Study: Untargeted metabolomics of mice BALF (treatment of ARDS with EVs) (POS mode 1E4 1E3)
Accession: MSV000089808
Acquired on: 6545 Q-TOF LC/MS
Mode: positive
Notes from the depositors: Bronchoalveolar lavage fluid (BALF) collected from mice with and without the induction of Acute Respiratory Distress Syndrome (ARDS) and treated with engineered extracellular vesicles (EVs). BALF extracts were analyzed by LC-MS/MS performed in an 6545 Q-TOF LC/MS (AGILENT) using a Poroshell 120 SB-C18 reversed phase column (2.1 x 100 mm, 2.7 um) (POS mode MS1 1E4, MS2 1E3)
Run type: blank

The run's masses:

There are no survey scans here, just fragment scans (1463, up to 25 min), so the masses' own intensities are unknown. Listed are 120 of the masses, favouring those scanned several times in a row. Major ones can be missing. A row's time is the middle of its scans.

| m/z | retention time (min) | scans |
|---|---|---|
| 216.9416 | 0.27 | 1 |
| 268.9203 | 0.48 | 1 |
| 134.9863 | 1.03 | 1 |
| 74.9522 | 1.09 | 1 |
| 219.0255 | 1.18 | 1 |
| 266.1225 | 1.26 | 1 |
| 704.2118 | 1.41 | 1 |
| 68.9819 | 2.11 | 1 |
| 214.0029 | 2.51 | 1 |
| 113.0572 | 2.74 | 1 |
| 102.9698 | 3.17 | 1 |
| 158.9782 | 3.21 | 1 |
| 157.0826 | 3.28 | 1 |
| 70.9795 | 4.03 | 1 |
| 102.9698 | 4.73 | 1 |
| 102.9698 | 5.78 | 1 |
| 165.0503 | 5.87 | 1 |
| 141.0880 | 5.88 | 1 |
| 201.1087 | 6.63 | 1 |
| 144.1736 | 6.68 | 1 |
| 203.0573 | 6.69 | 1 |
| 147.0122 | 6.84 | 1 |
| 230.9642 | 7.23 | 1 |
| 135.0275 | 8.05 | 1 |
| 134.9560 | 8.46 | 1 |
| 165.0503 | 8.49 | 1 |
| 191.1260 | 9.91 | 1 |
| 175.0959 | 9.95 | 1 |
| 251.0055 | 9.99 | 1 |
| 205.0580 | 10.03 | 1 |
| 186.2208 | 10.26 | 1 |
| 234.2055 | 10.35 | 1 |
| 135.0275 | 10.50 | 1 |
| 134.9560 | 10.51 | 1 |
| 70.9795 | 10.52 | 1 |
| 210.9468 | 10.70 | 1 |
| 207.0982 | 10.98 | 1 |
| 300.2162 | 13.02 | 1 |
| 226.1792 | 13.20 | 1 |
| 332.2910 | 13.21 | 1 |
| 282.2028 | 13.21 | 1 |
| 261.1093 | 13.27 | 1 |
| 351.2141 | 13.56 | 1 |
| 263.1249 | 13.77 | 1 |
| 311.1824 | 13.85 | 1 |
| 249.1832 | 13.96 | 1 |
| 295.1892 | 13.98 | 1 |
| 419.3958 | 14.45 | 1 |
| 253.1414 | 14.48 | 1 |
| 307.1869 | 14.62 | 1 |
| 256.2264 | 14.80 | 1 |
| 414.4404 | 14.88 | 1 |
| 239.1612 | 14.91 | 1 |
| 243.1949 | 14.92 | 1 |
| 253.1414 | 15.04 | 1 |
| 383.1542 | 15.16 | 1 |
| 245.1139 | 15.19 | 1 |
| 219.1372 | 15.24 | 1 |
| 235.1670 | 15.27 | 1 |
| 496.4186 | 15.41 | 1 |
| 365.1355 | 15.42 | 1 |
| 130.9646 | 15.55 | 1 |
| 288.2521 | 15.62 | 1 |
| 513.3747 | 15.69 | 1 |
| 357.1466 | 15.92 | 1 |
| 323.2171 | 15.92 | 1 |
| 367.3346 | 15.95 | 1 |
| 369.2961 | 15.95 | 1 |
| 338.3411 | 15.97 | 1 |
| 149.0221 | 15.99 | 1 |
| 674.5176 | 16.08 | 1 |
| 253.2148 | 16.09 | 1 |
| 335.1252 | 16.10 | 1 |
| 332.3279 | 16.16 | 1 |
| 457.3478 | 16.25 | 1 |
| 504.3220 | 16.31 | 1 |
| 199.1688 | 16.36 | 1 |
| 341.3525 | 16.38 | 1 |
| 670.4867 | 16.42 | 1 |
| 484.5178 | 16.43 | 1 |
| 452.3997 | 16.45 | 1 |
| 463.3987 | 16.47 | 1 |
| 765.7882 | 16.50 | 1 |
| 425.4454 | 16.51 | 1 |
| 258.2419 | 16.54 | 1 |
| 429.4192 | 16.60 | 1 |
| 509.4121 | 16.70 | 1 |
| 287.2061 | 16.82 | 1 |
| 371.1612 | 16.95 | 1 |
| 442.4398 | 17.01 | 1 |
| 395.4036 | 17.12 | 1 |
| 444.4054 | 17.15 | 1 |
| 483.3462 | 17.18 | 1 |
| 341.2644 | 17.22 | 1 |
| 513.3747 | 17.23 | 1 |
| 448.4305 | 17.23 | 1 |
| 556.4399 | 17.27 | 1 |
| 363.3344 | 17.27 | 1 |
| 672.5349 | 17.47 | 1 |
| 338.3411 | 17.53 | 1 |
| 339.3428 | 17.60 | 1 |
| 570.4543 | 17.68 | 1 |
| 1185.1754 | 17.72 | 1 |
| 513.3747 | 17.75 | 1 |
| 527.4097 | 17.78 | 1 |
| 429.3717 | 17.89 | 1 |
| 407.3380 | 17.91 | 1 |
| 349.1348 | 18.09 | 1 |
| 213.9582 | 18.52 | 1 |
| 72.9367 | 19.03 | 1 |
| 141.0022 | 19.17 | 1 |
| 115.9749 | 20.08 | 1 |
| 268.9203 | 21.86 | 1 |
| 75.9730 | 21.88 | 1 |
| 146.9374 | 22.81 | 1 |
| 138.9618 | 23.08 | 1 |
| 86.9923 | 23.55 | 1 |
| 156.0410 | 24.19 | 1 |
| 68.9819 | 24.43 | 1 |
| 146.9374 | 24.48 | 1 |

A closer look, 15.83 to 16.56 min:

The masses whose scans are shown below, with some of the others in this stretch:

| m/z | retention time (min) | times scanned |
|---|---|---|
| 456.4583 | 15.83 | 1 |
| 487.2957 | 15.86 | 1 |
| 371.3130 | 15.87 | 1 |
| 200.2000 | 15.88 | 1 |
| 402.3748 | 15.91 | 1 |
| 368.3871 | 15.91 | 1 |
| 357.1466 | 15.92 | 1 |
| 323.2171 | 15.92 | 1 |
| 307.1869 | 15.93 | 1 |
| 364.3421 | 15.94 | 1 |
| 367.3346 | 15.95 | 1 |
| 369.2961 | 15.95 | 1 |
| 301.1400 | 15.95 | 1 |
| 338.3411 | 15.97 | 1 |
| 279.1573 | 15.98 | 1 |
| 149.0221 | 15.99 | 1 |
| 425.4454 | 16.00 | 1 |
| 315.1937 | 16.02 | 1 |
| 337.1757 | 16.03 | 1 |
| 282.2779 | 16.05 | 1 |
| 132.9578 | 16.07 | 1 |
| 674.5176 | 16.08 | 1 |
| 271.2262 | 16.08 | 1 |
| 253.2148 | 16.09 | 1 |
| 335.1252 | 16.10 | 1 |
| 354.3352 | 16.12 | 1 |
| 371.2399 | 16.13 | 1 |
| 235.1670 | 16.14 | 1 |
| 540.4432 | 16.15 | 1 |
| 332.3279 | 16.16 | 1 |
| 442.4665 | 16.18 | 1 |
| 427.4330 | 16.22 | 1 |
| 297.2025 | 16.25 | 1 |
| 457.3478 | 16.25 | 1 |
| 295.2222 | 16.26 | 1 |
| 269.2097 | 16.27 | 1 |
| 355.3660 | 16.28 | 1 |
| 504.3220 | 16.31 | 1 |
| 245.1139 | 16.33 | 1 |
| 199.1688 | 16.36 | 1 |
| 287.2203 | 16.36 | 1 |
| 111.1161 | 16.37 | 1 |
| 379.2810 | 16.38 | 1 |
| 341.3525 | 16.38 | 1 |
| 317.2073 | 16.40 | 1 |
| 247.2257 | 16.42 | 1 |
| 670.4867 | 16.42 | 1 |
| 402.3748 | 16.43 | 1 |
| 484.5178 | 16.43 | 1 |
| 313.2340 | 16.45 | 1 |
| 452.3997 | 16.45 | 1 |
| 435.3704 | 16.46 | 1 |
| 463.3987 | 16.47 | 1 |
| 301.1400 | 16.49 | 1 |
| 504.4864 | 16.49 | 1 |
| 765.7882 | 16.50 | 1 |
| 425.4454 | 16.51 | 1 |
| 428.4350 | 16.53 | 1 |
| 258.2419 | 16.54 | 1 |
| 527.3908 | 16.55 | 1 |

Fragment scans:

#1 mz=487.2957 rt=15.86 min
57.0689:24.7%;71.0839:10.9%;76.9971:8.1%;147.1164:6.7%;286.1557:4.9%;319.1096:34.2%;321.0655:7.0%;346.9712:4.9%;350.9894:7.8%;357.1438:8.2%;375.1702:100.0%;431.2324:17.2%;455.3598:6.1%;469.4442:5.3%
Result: Mass differences fit C4H8 to 431.2324.

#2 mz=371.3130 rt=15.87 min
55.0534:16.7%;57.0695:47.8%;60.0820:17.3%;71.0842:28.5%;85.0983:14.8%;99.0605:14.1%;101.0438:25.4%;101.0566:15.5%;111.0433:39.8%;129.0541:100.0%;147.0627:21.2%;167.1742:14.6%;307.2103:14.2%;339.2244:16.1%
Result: Ion formula probably C22H43O4+. This scan alone may not settle the call.

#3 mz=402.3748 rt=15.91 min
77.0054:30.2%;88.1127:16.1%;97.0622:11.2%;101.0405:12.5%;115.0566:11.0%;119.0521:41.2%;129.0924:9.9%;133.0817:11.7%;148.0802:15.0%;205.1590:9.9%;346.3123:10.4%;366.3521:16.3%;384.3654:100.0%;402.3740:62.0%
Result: Ion formula probably C25H49NNaO+. Another ion of the same compound would help confirm this.

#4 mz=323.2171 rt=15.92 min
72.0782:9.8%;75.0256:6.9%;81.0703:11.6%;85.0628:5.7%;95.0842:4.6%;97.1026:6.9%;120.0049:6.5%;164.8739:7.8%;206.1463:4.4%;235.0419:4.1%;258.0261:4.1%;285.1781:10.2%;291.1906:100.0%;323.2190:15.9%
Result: Mass differences fit CH4O to 291.1906.

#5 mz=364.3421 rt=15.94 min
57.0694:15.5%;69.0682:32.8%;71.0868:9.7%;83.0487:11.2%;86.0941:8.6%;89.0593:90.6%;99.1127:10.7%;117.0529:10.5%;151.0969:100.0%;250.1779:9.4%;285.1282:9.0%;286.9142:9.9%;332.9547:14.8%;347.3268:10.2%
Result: Unassigned.

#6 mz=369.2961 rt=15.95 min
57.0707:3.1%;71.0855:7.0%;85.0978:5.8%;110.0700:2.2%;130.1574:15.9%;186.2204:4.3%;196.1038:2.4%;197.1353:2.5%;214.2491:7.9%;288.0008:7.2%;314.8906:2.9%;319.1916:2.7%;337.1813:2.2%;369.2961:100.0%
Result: Unassigned.

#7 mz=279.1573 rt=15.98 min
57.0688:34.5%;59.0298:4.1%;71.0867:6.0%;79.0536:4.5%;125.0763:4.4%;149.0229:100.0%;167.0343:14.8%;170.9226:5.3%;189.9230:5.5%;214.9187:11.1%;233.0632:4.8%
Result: [M+H]+ of C16H22O4; a weak lead is MEHP, CCCCC(CC)COC(=O)c1ccccc1C(=O)O or something close to it. Likely class: Benzene and substituted derivatives.
Possible structures for C16H22O4 [M+H]+ (probability):
- MEHP, CCCCC(CC)COC(=O)c1ccccc1C(=O)O: 0.32
- Octyl hydrogen phthalate, CCCCCCCCOC(=O)c1ccccc1C(=O)O: 0.04
- not listed: 0.64
Peaks:
- m/z 57.0688 C4H9+
- m/z 71.0867 C5H11+
- m/z 79.0536 C6H7+
- m/z 149.0229 C8H5O3+
- m/z 167.0343 C8H7O4+

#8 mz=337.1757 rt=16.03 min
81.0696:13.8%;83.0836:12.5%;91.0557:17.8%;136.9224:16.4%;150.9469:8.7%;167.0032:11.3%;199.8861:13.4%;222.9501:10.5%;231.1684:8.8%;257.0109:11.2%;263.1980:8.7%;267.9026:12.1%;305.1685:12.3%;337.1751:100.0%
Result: Ion formula probably C20H26NaO3+. Another ion of the same compound would help confirm this.

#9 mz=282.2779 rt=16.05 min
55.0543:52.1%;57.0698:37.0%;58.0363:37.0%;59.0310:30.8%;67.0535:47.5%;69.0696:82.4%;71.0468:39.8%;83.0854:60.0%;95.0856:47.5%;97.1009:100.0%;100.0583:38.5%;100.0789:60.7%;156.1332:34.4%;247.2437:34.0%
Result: Ion formula probably C18H36NO+.
Peaks:
- m/z 55.0543 C4H7+
- m/z 57.0698 C4H9+
- m/z 67.0535 C5H7+
- m/z 69.0696 C5H9+
- m/z 83.0854 C6H11+
- m/z 95.0856 C7H11+
- m/z 97.1009 C7H13+
- m/z 247.2437 C18H31+ loss of H2O + NH3

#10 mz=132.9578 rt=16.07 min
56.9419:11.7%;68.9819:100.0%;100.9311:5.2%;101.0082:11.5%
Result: Reads as inorganic or metal-containing ion.

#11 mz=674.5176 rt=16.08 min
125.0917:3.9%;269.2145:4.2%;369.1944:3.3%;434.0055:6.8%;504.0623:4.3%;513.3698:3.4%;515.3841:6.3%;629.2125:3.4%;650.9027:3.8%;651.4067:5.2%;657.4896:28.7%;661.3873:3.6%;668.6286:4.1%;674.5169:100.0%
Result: Ranked ion formulas (unconfirmed): C44H68NO4+, score 0.25; C37H72NO9+, score 0.24; C37H73NO7P+, score 0.22. Mass differences fit NH3 to 657.4896.

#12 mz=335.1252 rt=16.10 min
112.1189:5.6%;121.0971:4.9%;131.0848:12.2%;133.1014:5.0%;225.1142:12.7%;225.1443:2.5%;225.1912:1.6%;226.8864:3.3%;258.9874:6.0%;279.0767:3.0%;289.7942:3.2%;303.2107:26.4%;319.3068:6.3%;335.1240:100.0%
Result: The ion is C19H20NaO4+. Another ion of the same compound would help confirm this.

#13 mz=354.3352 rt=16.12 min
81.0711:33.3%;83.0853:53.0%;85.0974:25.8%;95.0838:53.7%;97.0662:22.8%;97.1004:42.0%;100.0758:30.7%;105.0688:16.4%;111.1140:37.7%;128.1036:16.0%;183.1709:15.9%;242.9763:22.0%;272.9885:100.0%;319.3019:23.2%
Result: Ion formula probably C22H44NO2+. Some main peaks are unassigned, so the spectrum may be mixed.

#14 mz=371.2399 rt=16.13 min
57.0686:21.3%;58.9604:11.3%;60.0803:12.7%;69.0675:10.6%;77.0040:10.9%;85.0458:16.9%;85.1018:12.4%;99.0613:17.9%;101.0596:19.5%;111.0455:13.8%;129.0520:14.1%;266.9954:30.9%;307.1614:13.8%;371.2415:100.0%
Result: Not annotated.

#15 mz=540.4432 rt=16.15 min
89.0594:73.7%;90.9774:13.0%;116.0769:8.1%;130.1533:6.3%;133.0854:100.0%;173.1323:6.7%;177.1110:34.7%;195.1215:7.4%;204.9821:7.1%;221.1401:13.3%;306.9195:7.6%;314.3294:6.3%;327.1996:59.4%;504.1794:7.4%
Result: Ion formula probably C35H58NO3+.
Peaks:
- m/z 173.1323 C13H17+

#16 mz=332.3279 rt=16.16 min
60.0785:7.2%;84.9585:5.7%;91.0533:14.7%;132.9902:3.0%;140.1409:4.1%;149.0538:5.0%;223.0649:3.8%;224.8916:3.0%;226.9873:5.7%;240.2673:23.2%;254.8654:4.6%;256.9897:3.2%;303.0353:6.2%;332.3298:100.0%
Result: Not annotated.

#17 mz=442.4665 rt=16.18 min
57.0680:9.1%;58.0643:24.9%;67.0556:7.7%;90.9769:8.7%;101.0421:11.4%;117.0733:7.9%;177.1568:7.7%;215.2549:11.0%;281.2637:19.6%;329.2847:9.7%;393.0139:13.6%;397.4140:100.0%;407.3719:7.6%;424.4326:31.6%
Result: Unassigned.

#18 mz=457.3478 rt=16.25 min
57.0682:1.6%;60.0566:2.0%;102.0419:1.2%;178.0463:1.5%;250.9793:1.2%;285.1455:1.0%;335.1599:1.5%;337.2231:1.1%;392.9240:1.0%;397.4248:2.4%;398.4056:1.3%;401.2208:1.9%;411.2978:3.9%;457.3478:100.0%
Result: Ion formula probably C24H50NaO6+. Another ion of the same compound would help confirm this.

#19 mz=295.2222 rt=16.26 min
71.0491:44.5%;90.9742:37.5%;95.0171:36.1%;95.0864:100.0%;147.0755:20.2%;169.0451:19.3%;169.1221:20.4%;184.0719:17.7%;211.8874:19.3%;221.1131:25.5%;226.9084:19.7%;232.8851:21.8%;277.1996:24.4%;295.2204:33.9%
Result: Unknown.

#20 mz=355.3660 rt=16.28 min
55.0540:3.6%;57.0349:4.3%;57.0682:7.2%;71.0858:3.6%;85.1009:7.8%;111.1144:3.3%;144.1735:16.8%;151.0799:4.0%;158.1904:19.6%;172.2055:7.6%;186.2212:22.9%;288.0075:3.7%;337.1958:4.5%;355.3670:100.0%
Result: Ion formula probably C22H47N2O+. This scan alone may not settle the call.
Peaks:
- m/z 55.0540 C4H7+
- m/z 57.0349 C3H5O+
- m/z 57.0682 C4H9+
- m/z 71.0858 C5H11+
- m/z 85.1009 C6H13+
- m/z 144.1735 C9H22N+
- m/z 158.1904 C10H24N+
- m/z 172.2055 C11H26N+
- m/z 186.2212 C12H28N+
- m/z 355.3670 C22H47N2O+ precursor

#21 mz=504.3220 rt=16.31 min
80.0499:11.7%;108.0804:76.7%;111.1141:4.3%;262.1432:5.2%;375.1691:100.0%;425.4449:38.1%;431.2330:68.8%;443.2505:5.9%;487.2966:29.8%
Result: Ion formula probably C31H42N3O3+.
Peaks:
- m/z 80.0499 C5H6N+
- m/z 108.0804 C7H10N+
- m/z 262.1432 C15H20NO3+
- m/z 375.1691 C23H23N2O3+
- m/z 431.2330 C27H31N2O3+ loss of C4H11N
- m/z 487.2966 C31H39N2O3+ loss of NH3

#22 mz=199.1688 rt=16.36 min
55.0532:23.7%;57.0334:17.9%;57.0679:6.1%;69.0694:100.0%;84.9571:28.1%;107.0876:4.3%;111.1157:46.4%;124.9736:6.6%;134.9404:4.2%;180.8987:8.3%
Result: The ion is C12H23O2+.
Possible structures (probability):
- CC(C)C(=O)OCC(C)(C)C(O)C(C)C as [M+H-H2O]+: 0.16
- (1-hydroxy-2,2,4-trimethylpentan-3-yl) 2-methylpropanoate, CC(C)C(=O)OC(C(C)C)C(C)(C)CO as [M+H-H2O]+: 0.07
- [(Z)-oct-5-enyl] 2-methylpropanoate, CCC=CCCCCOC(=O)C(C)C as [M+H]+: 0.04
- not listed: 0.73
Peaks:
- m/z 55.0532 C4H7+
- m/z 57.0334 C3H5O+
- m/z 69.0694 C5H9+
- m/z 111.1157 C8H15+ loss of C4H8O2

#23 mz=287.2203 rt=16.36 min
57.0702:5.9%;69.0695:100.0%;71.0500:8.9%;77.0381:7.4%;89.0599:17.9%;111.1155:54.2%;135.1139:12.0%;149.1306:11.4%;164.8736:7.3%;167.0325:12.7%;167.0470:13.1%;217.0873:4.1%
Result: Likely 2,2,4-Trimethyl-1,3-pentadienol diisobutyrate, CC(C)C(=O)OCC(C)(C)C(OC(=O)C(C)C)C(C)C or a close isomer (C16H30O4, [M+H]+).
Possible structures for C16H30O4 [M+H]+ (probability):
- 2,2,4-Trimethyl-1,3-pentadienol diisobutyrate, CC(C)C(=O)OCC(C)(C)C(OC(=O)C(C)C)C(C)C: 0.29
- not listed: 0.71
Peaks:
- m/z 57.0702 C4H9+
- m/z 69.0695 C5H9+
- m/z 71.0500 C4H7O+
- m/z 77.0381 C6H5+
- m/z 111.1155 C8H15+

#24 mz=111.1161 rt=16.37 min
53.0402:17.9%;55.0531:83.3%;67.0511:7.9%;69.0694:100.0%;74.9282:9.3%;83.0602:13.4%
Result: The ion is C8H15+.
Peaks:
- m/z 53.0402 C4H5+ loss of C4H10
- m/z 55.0531 C4H7+ loss of C4H8
- m/z 69.0694 C5H9+ loss of C3H6

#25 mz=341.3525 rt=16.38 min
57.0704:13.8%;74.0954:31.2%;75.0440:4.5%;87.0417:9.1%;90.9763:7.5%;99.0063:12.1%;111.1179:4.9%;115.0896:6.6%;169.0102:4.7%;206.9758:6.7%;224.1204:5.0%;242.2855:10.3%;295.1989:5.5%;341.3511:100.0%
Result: Not annotated.

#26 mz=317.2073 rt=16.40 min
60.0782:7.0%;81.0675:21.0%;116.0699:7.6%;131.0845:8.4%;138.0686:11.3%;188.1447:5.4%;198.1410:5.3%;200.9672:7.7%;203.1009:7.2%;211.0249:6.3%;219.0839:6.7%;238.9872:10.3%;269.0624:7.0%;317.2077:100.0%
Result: Ion formula probably C18H30NaO3+. Another ion of the same compound would help confirm this.

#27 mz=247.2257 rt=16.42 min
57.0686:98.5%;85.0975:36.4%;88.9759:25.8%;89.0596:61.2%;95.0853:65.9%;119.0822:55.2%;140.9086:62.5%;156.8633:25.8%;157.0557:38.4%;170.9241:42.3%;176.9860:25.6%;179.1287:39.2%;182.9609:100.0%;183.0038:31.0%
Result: Unknown.

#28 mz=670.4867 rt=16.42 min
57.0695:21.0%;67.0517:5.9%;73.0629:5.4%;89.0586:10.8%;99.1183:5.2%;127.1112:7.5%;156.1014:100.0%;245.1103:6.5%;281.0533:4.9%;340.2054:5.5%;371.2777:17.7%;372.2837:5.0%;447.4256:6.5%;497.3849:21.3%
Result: No annotation.

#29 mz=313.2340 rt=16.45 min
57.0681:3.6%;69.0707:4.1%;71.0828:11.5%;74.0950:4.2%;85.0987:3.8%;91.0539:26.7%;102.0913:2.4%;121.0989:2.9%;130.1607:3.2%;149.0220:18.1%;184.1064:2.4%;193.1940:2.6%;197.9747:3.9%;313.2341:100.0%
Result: Unassigned.

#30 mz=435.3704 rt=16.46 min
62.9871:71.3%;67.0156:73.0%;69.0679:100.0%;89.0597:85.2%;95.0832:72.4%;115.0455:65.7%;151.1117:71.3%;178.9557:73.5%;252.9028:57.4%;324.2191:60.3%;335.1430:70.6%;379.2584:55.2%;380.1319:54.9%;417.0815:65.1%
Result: Ion formula probably C24H51O6+. Another ion of the same compound would help confirm this.

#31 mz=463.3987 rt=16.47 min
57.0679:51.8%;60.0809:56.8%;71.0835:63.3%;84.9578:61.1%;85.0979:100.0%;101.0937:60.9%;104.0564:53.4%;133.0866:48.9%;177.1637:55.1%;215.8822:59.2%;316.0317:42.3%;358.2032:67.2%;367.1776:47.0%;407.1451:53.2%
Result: Not annotated.

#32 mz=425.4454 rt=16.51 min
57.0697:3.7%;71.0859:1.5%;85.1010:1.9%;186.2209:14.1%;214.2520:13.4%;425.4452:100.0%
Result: Likely 1-dodecyl-3-tetradecylurea, CCCCCCCCCCCCCCNC(=O)NCCCCCCCCCCCC or a close isomer (C27H56N2O, [M+H]+). Likely class: Organic carbonic acids and derivatives.
Peaks:
- m/z 57.0697 C4H9+
- m/z 71.0859 C5H11+
- m/z 85.1010 C6H13+
- m/z 186.2209 C12H28N+
- m/z 214.2520 C14H32N+
- m/z 425.4452 C27H57N2O+ precursor

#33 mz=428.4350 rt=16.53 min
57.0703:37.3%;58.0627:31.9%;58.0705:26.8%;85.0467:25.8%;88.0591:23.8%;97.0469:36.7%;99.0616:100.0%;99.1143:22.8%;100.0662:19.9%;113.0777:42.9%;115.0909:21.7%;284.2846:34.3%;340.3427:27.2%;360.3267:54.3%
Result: No annotation.

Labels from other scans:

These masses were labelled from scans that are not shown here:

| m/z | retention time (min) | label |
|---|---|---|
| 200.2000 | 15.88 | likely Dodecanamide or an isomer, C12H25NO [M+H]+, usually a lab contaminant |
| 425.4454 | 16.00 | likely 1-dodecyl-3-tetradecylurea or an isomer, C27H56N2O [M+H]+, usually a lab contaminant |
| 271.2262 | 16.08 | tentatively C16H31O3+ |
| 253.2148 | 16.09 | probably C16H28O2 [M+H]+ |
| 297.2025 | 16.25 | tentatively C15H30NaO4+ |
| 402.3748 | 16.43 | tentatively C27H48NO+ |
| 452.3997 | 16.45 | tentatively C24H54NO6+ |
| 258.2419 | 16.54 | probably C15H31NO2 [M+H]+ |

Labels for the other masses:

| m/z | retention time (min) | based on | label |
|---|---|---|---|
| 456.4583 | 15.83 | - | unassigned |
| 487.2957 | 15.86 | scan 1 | unassigned |
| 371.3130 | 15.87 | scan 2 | tentatively C22H43O4+ |
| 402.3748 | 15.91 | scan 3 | tentatively C25H49NNaO+ |
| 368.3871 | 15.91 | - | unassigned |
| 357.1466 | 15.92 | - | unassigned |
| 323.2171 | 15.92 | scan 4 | unassigned |
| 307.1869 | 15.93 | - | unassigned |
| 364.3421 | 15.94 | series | likely a PEG-type polymer or detergent, in a series with steps of C2H4O |
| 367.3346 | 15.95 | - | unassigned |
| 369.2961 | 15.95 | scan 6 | unassigned |
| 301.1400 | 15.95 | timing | probably [M+Na]+ of the molecule that gives 279.1573 (tentatively MEHP or an isomer), usually a lab contaminant |
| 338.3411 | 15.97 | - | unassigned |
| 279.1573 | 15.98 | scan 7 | tentatively MEHP or an isomer, C16H22O4 [M+H]+, usually a lab contaminant |
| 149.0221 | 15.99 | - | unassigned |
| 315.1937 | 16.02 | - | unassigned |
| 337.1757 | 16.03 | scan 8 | tentatively C20H26NaO3+ |
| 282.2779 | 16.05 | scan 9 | tentatively C18H36NO+ |
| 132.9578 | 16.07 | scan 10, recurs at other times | probably an inorganic or metal-containing ion (perhaps background, or a peak's tail) |
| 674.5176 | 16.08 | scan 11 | unassigned |
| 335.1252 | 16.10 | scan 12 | probably C19H20NaO4+ |
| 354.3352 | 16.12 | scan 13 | tentatively C22H44NO2+ (the spectrum may be mixed) |
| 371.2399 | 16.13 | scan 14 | unassigned |
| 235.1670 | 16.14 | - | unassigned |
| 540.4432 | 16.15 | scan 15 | tentatively C35H58NO3+, in a PEG-type series, so probably a contaminant |
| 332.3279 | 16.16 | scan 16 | unassigned |
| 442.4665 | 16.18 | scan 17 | unassigned |
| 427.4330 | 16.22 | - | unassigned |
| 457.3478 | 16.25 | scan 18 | tentatively C24H50NaO6+ |
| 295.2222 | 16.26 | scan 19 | unassigned |
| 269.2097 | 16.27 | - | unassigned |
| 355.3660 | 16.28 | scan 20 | tentatively C22H47N2O+ |
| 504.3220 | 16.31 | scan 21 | tentatively C31H42N3O3+ |
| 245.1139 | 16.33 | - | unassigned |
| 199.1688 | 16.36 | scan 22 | C12H23O2+ |
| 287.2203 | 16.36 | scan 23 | likely 2,2,4-Trimethyl-1,3-pentadienol diisobutyrate or an isomer, C16H30O4 [M+H]+, usually a lab contaminant |
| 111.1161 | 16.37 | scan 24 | C8H15+ |
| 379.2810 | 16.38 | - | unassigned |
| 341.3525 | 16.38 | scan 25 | unassigned |
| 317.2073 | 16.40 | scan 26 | tentatively C18H30NaO3+ |
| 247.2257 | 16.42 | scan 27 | unassigned |
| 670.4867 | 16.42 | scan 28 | unassigned |
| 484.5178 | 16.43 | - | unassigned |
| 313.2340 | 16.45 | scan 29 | unassigned |
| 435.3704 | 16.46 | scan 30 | tentatively C24H51O6+ |
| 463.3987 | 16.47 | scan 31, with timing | probably [M+K]+ of the molecule that gives 425.4454 (likely 1-dodecyl-3-tetradecylurea or an isomer), usually a lab contaminant |
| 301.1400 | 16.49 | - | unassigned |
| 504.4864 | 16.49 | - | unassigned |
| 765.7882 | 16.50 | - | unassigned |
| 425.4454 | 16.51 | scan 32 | likely 1-dodecyl-3-tetradecylurea or an isomer, C27H56N2O [M+H]+, usually a lab contaminant |
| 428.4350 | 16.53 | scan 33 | unassigned |
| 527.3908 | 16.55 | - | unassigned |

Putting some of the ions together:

- At 15.98 min, 2 masses probably come from one molecule, tentatively MEHP or an isomer (C16H22O4), usually a lab contaminant: 279.1573 [M+H]+ and 301.1400 [M+Na]+.
- At 16.51 min, 2 masses probably come from one molecule, likely 1-dodecyl-3-tetradecylurea or an isomer (C27H56N2O), usually a lab contaminant: 425.4454 [M+H]+ and 463.3987 [M+K]+.